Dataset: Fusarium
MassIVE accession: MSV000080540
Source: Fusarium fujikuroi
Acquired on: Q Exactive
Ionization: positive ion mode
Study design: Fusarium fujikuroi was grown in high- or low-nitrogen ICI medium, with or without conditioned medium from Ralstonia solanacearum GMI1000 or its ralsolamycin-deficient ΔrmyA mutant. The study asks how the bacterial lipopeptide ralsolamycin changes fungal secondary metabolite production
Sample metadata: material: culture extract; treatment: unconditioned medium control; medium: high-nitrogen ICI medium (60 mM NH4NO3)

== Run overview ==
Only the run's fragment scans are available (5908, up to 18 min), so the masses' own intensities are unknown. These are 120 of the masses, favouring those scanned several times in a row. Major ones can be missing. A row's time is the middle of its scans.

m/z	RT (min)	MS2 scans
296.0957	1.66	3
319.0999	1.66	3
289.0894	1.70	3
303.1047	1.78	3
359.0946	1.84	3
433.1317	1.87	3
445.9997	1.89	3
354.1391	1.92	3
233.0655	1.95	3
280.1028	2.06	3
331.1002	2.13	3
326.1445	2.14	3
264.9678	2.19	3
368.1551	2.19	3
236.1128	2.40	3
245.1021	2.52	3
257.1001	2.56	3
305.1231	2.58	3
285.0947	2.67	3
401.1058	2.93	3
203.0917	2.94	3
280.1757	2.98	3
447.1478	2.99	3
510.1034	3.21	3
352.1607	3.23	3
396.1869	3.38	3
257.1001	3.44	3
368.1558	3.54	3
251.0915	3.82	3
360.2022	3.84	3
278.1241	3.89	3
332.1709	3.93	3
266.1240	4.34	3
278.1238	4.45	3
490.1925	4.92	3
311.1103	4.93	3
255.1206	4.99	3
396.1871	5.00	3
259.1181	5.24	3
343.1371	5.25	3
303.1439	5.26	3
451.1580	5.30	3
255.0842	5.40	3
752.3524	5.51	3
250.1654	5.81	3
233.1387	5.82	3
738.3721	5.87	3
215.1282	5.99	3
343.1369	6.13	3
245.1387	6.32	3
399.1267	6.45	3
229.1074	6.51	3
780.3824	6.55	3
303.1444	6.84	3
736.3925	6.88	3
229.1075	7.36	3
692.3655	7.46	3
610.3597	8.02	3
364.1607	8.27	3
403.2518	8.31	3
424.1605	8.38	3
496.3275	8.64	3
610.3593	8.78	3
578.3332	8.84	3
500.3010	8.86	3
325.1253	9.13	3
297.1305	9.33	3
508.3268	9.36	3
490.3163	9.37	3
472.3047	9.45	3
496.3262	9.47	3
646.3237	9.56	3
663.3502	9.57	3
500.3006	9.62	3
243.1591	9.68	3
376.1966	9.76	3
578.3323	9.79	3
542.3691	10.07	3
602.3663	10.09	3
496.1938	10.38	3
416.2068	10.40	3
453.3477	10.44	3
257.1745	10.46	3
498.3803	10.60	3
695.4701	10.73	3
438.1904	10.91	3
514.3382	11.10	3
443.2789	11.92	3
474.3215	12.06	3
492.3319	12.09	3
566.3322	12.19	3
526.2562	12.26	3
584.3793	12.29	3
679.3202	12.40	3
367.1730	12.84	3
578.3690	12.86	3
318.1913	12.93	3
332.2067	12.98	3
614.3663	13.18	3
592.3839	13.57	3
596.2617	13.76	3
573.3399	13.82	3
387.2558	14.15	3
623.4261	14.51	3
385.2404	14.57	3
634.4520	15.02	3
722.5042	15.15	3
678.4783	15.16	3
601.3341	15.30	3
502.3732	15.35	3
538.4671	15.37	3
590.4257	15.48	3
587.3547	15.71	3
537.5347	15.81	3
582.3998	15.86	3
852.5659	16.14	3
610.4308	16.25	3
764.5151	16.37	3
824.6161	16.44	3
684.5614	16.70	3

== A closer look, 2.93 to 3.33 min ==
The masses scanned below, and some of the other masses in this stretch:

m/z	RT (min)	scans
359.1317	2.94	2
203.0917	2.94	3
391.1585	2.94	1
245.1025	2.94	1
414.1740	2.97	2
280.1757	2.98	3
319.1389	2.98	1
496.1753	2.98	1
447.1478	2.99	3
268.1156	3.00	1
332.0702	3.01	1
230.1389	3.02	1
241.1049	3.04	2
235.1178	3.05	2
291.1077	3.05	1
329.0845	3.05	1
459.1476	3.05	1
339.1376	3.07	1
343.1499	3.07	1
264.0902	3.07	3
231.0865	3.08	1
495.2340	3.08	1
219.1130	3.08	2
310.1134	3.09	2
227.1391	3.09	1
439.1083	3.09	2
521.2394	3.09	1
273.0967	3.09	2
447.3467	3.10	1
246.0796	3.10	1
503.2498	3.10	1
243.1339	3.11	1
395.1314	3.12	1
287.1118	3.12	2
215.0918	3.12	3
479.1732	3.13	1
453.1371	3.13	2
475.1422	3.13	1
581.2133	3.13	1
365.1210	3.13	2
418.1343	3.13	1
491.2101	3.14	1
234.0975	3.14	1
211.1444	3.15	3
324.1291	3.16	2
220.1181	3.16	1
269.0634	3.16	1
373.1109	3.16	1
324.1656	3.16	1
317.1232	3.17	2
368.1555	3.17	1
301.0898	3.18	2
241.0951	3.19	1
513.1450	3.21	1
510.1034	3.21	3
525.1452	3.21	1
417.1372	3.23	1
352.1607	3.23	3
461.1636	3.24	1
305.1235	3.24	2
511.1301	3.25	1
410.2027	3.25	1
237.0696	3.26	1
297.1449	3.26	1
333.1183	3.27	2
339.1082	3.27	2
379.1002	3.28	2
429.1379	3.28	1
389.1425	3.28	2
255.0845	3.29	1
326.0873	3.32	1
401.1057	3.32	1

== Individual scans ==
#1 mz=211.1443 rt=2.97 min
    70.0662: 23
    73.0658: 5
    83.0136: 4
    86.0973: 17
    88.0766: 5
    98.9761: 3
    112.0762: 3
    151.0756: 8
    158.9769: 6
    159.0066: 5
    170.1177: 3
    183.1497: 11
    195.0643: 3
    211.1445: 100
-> The ion is C11H19N2O2+.
Peak formulas, by exact mass: 70.0662 = C4H8N+ | 73.0658 = C4H9O+ | 83.0136 = C4H3O2+ | 86.0973 = C5H12N+ | 88.0766 = C4H10NO+ | 112.0762 = C6H10NO+ (loss of C5H9NO) | 151.0756 = C9H11O2+ (loss of C2H8N2) | 170.1177 = C9H16NO2+ (loss of C2H3N) | 183.1497 = C10H19N2O+ (loss of CO) | 211.1445 = C11H19N2O2+ precursor
Possible structures for C11H18N2O2 [M+H]+ (probability): 0.32 Cyclo(proline-leucine), CC(C)CC1NC(=O)C2CCCN2C1=O | 0.68 not listed

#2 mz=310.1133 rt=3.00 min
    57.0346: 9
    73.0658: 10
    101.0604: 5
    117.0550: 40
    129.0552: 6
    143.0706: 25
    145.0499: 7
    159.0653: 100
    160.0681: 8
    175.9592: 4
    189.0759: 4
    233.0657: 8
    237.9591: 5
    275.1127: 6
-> Ion C11H20NO9+, likely [M+NH4]+ of C11H16O9; structure open.
Peak formulas, by exact mass: 57.0346 = C3H5O+ | 73.0658 = C4H9O+ | 101.0604 = C5H9O2+ | 117.0550 = C5H9O3+ | 129.0552 = C6H9O3+ | 145.0499 = C6H9O4+ | 159.0653 = C7H11O4+ | 189.0759 = C8H13O5+ | 233.0657 = C9H13O7+ (loss of C2H7NO2)

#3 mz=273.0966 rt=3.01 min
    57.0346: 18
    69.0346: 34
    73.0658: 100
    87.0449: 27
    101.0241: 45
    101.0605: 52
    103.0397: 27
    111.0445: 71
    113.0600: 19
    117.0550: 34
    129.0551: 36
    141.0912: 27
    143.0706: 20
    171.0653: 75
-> Formula C12H16O7 ([M+H]+), rings plus double bonds: 5. No structure assigned.
Peak formulas, by exact mass: 57.0346 = C3H5O+ | 69.0346 = C4H5O+ | 73.0658 = C4H9O+ | 87.0449 = C4H7O2+ | 101.0241 = C4H5O3+ | 101.0605 = C5H9O2+ | 103.0397 = C4H7O3+ | 111.0445 = C6H7O2+ | 113.0600 = C6H9O2+ | 117.0550 = C5H9O3+ | 129.0551 = C6H9O3+ | 141.0912 = C8H13O2+ | 171.0653 = C8H11O4+

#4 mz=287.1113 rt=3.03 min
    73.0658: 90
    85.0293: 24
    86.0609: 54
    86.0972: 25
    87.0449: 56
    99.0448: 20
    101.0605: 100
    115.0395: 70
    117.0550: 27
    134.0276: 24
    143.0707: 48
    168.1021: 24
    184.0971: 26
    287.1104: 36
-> Low-mass fragments fit 117.0550 C5H9O3+, 115.0395 C5H7O3+, 101.0605 C5H9O2+, 99.0448 C5H7O2+, 87.0449 C4H7O2+, 86.0972 C5H12N+, 86.0609 C4H8NO+, 85.0293 C4H5O2+, 73.0658 C4H9O+. Commonly read as 86.0972 (leucine or isoleucine immonium), though other structures fit. No formula scored well. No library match.

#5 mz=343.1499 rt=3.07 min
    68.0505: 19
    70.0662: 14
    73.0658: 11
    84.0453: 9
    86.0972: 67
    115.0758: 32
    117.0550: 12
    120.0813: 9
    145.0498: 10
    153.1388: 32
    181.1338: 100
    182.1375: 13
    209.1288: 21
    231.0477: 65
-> Low-mass fragments fit 153.1388 C9H17N2+, 120.0813 C8H10N+, 117.0550 C5H9O3+, 86.0972 C5H12N+, 84.0453 C4H6NO+, 73.0658 C4H9O+, 70.0662 C4H8N+, 68.0505 C4H6N+. Commonly read as 86.0972 (leucine or isoleucine immonium), though other structures fit. No formula scored well. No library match.

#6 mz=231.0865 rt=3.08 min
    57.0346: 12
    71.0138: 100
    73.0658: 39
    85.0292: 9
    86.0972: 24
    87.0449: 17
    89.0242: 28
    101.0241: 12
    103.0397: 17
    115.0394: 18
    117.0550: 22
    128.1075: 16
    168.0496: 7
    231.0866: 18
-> Best formula C10H14O6 as [M+H]+; not identified further.
Peak formulas, by exact mass: 57.0346 = C3H5O+ | 71.0138 = C3H3O2+ | 73.0658 = C4H9O+ | 85.0292 = C4H5O2+ | 87.0449 = C4H7O2+ | 89.0242 = C3H5O3+ | 101.0241 = C4H5O3+ | 103.0397 = C4H7O3+ | 115.0394 = C5H7O3+ | 117.0550 = C5H9O3+ | 231.0866 = C10H15O6+ precursor

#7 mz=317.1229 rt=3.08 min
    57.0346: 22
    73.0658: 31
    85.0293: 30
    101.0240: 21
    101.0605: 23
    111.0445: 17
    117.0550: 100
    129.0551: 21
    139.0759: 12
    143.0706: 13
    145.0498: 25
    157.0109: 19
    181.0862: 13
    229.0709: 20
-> Precursor ion composition C14H21O8+; no structure assigned.
Peak formulas, by exact mass: 57.0346 = C3H5O+ | 73.0658 = C4H9O+ | 85.0293 = C4H5O2+ | 101.0240 = C4H5O3+ | 101.0605 = C5H9O2+ | 111.0445 = C6H7O2+ | 117.0550 = C5H9O3+ | 129.0551 = C6H9O3+ | 139.0759 = C8H11O2+ | 145.0498 = C6H9O4+ | 181.0862 = C10H13O3+ | 229.0709 = C10H13O6+ (loss of C4H8O2)

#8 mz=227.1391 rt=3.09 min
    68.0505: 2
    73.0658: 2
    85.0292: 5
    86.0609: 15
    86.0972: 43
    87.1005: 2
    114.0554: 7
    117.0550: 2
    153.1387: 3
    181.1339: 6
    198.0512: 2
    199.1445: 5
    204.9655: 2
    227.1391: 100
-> Ion C11H19N2O3+, likely [M+H]+ of C11H18N2O3; structure open. Likely class: Carboxylic acids and derivatives.
Peak formulas, by exact mass: 68.0505 = C4H6N+ | 73.0658 = C4H9O+ | 85.0292 = C4H5O2+ | 86.0609 = C4H8NO+ | 86.0972 = C5H12N+ | 114.0554 = C5H8NO2+ | 117.0550 = C5H9O3+ | 153.1387 = C9H17N2+ (loss of C2H2O3) | 181.1339 = C10H17N2O+ (loss of CH2O2) | 199.1445 = C10H19N2O2+ (loss of CO) | 227.1391 = C11H19N2O3+ precursor
Possible structures for C11H18N2O3 [M+H]+ (probability): 0.10 CCC(C)C1NC(=O)C2C(O)CCN2C1=O | 0.03 CCC(C)C1NC(=O)C2CCC(O)N2C1=O | 0.87 not listed

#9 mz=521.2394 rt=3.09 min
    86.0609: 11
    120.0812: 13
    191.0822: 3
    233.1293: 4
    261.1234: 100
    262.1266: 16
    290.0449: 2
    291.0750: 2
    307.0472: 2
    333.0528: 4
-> The ion is C28H33N4O6+.
Peak formulas, by exact mass: 86.0609 = C4H8NO+ | 120.0812 = C8H10N+ | 261.1234 = C14H17N2O3+

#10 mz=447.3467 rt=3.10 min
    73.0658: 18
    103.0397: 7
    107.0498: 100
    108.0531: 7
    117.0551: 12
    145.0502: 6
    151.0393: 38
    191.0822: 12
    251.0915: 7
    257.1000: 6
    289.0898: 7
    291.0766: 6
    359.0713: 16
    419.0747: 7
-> Best ion formula, uncertain: C28H47O4+.
Peak formulas, by exact mass: 73.0658 = C4H9O+ | 103.0397 = C4H7O3+ | 107.0498 = C7H7O+ | 117.0551 = C5H9O3+ | 145.0502 = C6H9O4+ | 151.0393 = C8H7O3+

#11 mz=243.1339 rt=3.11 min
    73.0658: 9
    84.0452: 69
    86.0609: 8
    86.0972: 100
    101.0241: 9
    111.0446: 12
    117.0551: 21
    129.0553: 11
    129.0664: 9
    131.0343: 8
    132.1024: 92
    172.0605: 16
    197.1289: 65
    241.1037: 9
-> The ion is C11H19N2O4+.
Peak formulas, by exact mass: 73.0658 = C4H9O+ | 84.0452 = C4H6NO+ | 86.0609 = C4H8NO+ | 86.0972 = C5H12N+ | 101.0241 = C4H5O3+ | 111.0446 = C6H7O2+ | 117.0551 = C5H9O3+ | 129.0553 = C6H9O3+ | 129.0664 = C5H9N2O2+ | 131.0343 = C5H7O4+ | 132.1024 = C6H14NO2+ | 172.0605 = C7H10NO4+ (loss of C4H9N) | 197.1289 = C10H17N2O2+ (loss of CH2O2)

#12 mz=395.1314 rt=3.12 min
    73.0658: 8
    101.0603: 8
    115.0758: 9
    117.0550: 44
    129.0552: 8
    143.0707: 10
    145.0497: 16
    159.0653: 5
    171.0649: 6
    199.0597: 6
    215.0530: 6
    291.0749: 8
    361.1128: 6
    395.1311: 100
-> Best ion formula, uncertain: C17H24NaO9+.
Peak formulas, by exact mass: 73.0658 = C4H9O+ | 101.0603 = C5H9O2+ | 115.0758 = C6H11O2+ | 117.0550 = C5H9O3+ | 129.0552 = C6H9O3+ | 145.0497 = C6H9O4+ | 159.0653 = C7H11O4+ | 171.0649 = C8H11O4+ | 199.0597 = C9H11O5+ | 215.0530 = C7H12NaO6+ | 395.1311 = C17H24NaO9+ precursor

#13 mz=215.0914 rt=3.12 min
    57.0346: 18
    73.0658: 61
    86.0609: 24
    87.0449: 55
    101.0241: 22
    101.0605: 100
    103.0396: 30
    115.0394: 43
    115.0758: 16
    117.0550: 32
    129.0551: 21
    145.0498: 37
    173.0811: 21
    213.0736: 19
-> Losses from the precursor: C2H2O to 173.0811. Low-mass fragments fit 117.0550 C5H9O3+, 115.0394 C5H7O3+, 103.0396 C4H7O3+, 101.0605 C5H9O2+, 101.0241 C4H5O3+, 87.0449 C4H7O2+, 86.0609 C4H8NO+, 73.0658 C4H9O+, 57.0346 C3H5O+. No formula scored well. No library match.

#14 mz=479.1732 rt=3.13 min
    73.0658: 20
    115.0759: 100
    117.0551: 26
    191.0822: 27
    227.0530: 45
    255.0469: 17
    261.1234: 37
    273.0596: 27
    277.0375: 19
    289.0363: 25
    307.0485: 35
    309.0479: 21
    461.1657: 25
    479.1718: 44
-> Losses from the precursor: H2O to 461.1657. Low-mass fragments fit 117.0551 C5H9O3+, 115.0759 C6H11O2+, 73.0658 C4H9O+. No formula scored well. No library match.

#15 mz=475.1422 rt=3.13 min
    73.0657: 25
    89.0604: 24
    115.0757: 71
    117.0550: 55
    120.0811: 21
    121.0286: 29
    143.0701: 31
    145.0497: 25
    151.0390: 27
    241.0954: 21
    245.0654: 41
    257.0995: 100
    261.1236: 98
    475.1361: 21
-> Losses from the precursor: C12H20O10 to 151.0390. Low-mass fragments fit 120.0811 C8H10N+, 117.0550 C5H9O3+, 89.0604 C4H9O2+, 73.0657 C4H9O+. Commonly read as 120.0811 (phenylalanine immonium), 89.0604 (polyethylene glycol unit), though other structures fit. No formula scored well. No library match.

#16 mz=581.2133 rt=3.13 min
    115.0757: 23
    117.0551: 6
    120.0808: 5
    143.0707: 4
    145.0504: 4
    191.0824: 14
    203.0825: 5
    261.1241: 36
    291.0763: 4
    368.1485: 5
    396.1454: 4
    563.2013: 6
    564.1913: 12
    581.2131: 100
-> Losses from the precursor: NH3 to 564.1913. Low-mass fragments fit 120.0808 C8H10N+, 117.0551 C5H9O3+. Formula candidates: C30H33N2O10+ 0.33. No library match.

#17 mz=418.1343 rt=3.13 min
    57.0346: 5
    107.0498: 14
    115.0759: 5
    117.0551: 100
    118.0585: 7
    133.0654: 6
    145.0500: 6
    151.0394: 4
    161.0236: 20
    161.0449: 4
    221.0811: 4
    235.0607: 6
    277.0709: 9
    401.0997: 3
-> Best ion formula, uncertain: C17H24NO11+.
Peak formulas, by exact mass: 57.0346 = C3H5O+ | 107.0498 = C7H7O+ | 115.0759 = C6H11O2+ | 117.0551 = C5H9O3+ | 133.0654 = C9H9O+ | 145.0500 = C6H9O4+ | 151.0394 = C8H7O3+ | 161.0236 = C9H5O3+ | 221.0811 = C12H13O4+ | 235.0607 = C12H11O5+ | 277.0709 = C14H13O6+

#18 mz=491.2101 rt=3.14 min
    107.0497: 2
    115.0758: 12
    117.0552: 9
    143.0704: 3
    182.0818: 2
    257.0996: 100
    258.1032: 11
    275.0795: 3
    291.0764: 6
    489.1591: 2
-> Best ion formula, uncertain: C20H36NaO12+. This ion alone may not settle the call.
Peak formulas, by exact mass: 115.0758 = C6H11O2+ | 117.0552 = C5H9O3+ | 257.0996 = C10H18NaO6+

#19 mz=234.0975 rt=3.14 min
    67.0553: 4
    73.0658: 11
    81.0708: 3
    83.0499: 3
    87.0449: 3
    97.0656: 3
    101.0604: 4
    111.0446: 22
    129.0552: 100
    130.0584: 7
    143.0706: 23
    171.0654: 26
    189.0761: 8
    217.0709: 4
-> Ion C9H16NO6+, likely [M+NH4]+ of C9H12O6; structure open.
Peak formulas, by exact mass: 67.0553 = C5H7+ | 73.0658 = C4H9O+ | 101.0604 = C5H9O2+ | 111.0446 = C6H7O2+ | 129.0552 = C6H9O3+ | 171.0654 = C8H11O4+ (loss of CH5NO2) | 189.0761 = C8H13O5+ (loss of CH3NO)

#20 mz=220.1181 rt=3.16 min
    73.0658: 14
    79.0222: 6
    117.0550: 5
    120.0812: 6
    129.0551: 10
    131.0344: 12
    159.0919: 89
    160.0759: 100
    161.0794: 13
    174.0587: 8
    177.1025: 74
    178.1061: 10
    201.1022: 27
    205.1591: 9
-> Best ion formula, uncertain: C9H18NO5+. Much of the strong signal is not assigned to this ion.

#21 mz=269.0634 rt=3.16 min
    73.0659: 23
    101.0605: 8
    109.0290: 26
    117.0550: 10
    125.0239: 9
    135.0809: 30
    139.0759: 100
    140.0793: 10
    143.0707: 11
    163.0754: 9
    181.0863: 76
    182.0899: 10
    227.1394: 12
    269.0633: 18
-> Best ion formula, uncertain: C10H14NaO7+. This ion alone may not settle the call.
Peak formulas, by exact mass: 73.0659 = C4H9O+ | 101.0605 = C5H9O2+ | 109.0290 = C6H5O2+ | 117.0550 = C5H9O3+ | 125.0239 = C6H5O3+ | 139.0759 = C8H11O2+ | 269.0633 = C10H14NaO7+ precursor

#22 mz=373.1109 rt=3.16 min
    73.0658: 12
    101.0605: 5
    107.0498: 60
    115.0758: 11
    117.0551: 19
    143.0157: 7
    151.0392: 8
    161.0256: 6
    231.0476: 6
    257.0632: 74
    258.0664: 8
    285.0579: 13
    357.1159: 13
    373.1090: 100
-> Low-mass fragments fit 117.0551 C5H9O3+, 115.0758 C6H11O2+, 107.0498 C7H7O+, 101.0605 C5H9O2+, 73.0658 C4H9O+. No formula scored well. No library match.

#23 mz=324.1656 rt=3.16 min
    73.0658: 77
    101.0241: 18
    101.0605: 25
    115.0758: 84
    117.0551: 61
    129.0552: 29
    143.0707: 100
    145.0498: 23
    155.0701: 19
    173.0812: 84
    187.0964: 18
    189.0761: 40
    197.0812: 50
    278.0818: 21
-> Formula candidates: C13H26NO8+ 0.75. If right, neutral C13H22O8, [M+NH4]+. Assuming C13H26NO8+: peaks explained: 197.0812 C10H13O4+, 189.0761 C8H13O5+, 187.0964 C9H15O4+, 173.0812 C8H13O4+, 155.0701 C8H11O3+, 145.0498 C6H9O4+, 129.0552 C6H9O3+, 117.0551 C5H9O3+, 115.0758 C6H11O2+, 101.0605 C5H9O2+, 101.0241 C4H5O3+, 73.0658 C4H9O+. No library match.

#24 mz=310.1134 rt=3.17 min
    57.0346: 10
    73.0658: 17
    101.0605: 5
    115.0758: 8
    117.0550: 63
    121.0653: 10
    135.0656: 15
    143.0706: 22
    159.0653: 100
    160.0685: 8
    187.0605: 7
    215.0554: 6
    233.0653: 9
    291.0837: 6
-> Ion C11H20NO9+, likely [M+NH4]+ of C11H16O9; structure open.
Peak formulas, by exact mass: 57.0346 = C3H5O+ | 73.0658 = C4H9O+ | 101.0605 = C5H9O2+ | 115.0758 = C6H11O2+ | 117.0550 = C5H9O3+ | 121.0653 = C8H9O+ | 135.0656 = C5H11O4+ | 159.0653 = C7H11O4+ | 187.0605 = C8H11O5+ | 215.0554 = C9H11O6+ | 233.0653 = C9H13O7+ (loss of C2H7NO2)

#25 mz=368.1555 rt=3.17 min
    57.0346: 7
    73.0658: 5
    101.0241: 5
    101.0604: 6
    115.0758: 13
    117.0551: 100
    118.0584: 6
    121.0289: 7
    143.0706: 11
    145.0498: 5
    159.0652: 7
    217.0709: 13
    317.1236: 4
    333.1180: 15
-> Formula candidates: C14H26NO10+ 0.79. Assuming C14H26NO10+: assigned ions: 333.1180 C14H21O9+, 217.0709 C9H13O6+, 159.0652 C7H11O4+, 145.0498 C6H9O4+, 121.0289 C7H5O2+, 117.0551 C5H9O3+, 115.0758 C6H11O2+, 101.0604 C5H9O2+, 101.0241 C4H5O3+, 73.0658 C4H9O+, 57.0346 C3H5O+. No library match.

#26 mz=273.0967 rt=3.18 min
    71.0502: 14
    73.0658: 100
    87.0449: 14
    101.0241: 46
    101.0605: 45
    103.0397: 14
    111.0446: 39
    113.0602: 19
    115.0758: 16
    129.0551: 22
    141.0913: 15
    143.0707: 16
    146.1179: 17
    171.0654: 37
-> The ion is best explained as C12H17O7+.
Peak formulas, by exact mass: 71.0502 = C4H7O+ | 73.0658 = C4H9O+ | 87.0449 = C4H7O2+ | 101.0241 = C4H5O3+ | 101.0605 = C5H9O2+ | 103.0397 = C4H7O3+ | 111.0446 = C6H7O2+ | 113.0602 = C6H9O2+ | 115.0758 = C6H11O2+ | 129.0551 = C6H9O3+ | 141.0913 = C8H13O2+ | 171.0654 = C8H11O4+

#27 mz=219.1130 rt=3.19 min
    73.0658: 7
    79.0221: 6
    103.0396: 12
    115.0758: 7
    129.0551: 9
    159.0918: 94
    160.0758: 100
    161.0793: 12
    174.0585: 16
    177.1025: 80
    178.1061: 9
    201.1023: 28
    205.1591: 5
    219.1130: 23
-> Ion C12H15N2O2+, likely [M+H]+ of C12H14N2O2; structure open.
Peak formulas, by exact mass: 73.0658 = C4H9O+ | 115.0758 = C6H11O2+ | 159.0918 = C10H11N2+ (loss of C2H4O2) | 160.0758 = C10H10NO+ (loss of C2H5NO) | 177.1025 = C10H13N2O+ (loss of C2H2O) | 201.1023 = C12H13N2O+ (loss of H2O) | 219.1130 = C12H15N2O2+ precursor

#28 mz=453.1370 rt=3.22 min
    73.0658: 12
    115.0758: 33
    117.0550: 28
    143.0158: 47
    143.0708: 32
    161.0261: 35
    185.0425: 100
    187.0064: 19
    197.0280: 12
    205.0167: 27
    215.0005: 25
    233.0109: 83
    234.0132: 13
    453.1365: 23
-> Best ion formula, uncertain: C19H26NaO11+. This scan alone may not settle the call.

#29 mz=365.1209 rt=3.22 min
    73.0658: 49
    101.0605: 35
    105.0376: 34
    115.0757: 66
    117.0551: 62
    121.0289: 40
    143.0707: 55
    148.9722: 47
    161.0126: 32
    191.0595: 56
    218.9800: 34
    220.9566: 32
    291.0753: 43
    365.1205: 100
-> Best ion formula, uncertain: C16H22NaO8+. This scan alone may not settle the call.

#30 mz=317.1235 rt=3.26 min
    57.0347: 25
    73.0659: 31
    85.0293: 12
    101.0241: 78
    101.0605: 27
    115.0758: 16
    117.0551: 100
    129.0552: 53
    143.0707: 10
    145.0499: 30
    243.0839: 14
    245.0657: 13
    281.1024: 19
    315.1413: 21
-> Losses from the precursor: 2 H2O to 281.1024. Formula candidates: C14H21O8+ 0.82. If right, neutral C14H20O8, [M+H]+. Assuming C14H21O8+: fragments: 281.1024 C14H17O6+, 245.0657 C10H13O7+, 145.0499 C6H9O4+, 129.0552 C6H9O3+, 117.0551 C5H9O3+, 115.0758 C6H11O2+, 101.0605 C5H9O2+, 101.0241 C4H5O3+, 85.0293 C4H5O2+, 73.0659 C4H9O+, 57.0347 C3H5O+. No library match.

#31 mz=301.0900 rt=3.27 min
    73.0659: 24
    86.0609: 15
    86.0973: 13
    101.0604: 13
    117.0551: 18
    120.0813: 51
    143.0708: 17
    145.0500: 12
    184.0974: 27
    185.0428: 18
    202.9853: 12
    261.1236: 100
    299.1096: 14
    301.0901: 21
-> Low-mass fragments fit 120.0813 C8H10N+, 117.0551 C5H9O3+, 101.0604 C5H9O2+, 86.0973 C5H12N+, 86.0609 C4H8NO+, 73.0659 C4H9O+. Commonly read as 120.0813 (phenylalanine immonium), though other structures fit. No formula scored well. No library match.

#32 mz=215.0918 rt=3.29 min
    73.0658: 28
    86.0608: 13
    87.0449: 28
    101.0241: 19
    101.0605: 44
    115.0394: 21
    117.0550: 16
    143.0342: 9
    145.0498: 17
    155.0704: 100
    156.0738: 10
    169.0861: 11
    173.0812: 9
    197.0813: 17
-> Best ion formula, uncertain: C10H15O5+.
Peak formulas, by exact mass: 73.0658 = C4H9O+ | 87.0449 = C4H7O2+ | 101.0241 = C4H5O3+ | 101.0605 = C5H9O2+ | 115.0394 = C5H7O3+ | 117.0550 = C5H9O3+ (loss of C5H6O2) | 143.0342 = C6H7O4+ (loss of C4H8O) | 145.0498 = C6H9O4+ (loss of C4H6O) | 155.0704 = C8H11O3+ (loss of C2H4O2) | 169.0861 = C9H13O3+ (loss of CH2O2) | 173.0812 = C8H13O4+ (loss of C2H2O) | 197.0813 = C10H13O4+ (loss of H2O)

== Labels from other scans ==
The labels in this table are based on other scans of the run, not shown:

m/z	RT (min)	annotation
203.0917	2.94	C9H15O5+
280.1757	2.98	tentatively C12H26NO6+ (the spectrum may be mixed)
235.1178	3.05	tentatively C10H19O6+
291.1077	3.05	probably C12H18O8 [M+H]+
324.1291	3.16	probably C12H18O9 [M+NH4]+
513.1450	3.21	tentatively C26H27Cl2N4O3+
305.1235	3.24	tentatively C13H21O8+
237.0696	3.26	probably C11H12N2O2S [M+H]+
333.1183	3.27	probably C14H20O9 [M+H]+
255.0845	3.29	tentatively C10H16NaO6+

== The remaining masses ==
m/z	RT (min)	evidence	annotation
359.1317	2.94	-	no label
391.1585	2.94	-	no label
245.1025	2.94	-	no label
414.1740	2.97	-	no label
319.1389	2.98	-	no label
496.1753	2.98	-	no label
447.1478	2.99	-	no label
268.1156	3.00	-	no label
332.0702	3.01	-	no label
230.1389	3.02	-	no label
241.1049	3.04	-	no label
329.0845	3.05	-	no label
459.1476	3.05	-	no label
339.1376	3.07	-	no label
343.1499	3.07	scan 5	no label
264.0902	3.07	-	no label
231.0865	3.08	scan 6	probably C10H14O6 [M+H]+
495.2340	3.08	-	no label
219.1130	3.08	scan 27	probably C12H14N2O2 [M+H]+
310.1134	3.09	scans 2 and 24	probably C11H16O9 [M+NH4]+
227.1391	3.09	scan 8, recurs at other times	probably C11H18N2O3 [M+H]+ (perhaps background, or a peak's tail)
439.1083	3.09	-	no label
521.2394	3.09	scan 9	C28H33N4O6+
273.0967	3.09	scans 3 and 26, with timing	probably [M+H-H2O]+ of the molecule that gives 291.1077 (C12H18O8)
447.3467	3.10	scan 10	tentatively C28H47O4+
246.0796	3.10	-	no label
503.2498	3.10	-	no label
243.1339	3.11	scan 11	C11H19N2O4+
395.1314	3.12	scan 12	tentatively C17H24NaO9+
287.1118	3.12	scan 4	no label
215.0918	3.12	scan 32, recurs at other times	tentatively C10H15O5+ (perhaps background, or a peak's tail)
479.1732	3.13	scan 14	no label
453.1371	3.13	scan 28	tentatively C19H26NaO11+
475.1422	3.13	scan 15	no label
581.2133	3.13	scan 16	no label
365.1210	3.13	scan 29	tentatively C16H22NaO8+
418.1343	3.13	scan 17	tentatively C17H24NO11+
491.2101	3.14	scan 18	tentatively C20H36NaO12+
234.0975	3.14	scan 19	probably C9H12O6 [M+NH4]+
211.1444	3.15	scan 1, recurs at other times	C11H19N2O2+ (perhaps background, or a peak's tail)
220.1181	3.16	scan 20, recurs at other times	tentatively C9H18NO5+ (the spectrum may be mixed) (perhaps background, or a peak's tail)
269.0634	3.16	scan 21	tentatively C10H14NaO7+
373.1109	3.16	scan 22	no label
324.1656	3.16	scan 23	no label
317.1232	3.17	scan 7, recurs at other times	C14H21O8+ (perhaps background, or a peak's tail)
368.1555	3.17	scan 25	no label
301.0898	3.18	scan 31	no label
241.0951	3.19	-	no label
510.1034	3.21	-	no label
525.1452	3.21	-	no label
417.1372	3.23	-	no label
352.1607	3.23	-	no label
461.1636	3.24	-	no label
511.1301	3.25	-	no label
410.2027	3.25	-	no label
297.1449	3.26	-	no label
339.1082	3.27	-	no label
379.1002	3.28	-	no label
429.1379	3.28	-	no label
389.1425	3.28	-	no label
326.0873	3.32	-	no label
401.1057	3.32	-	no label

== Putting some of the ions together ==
- At 3.05 min, 2 masses probably come from one molecule, C12H18O8: 291.1077 [M+H]+ and 273.0967 [M+H-H2O]+.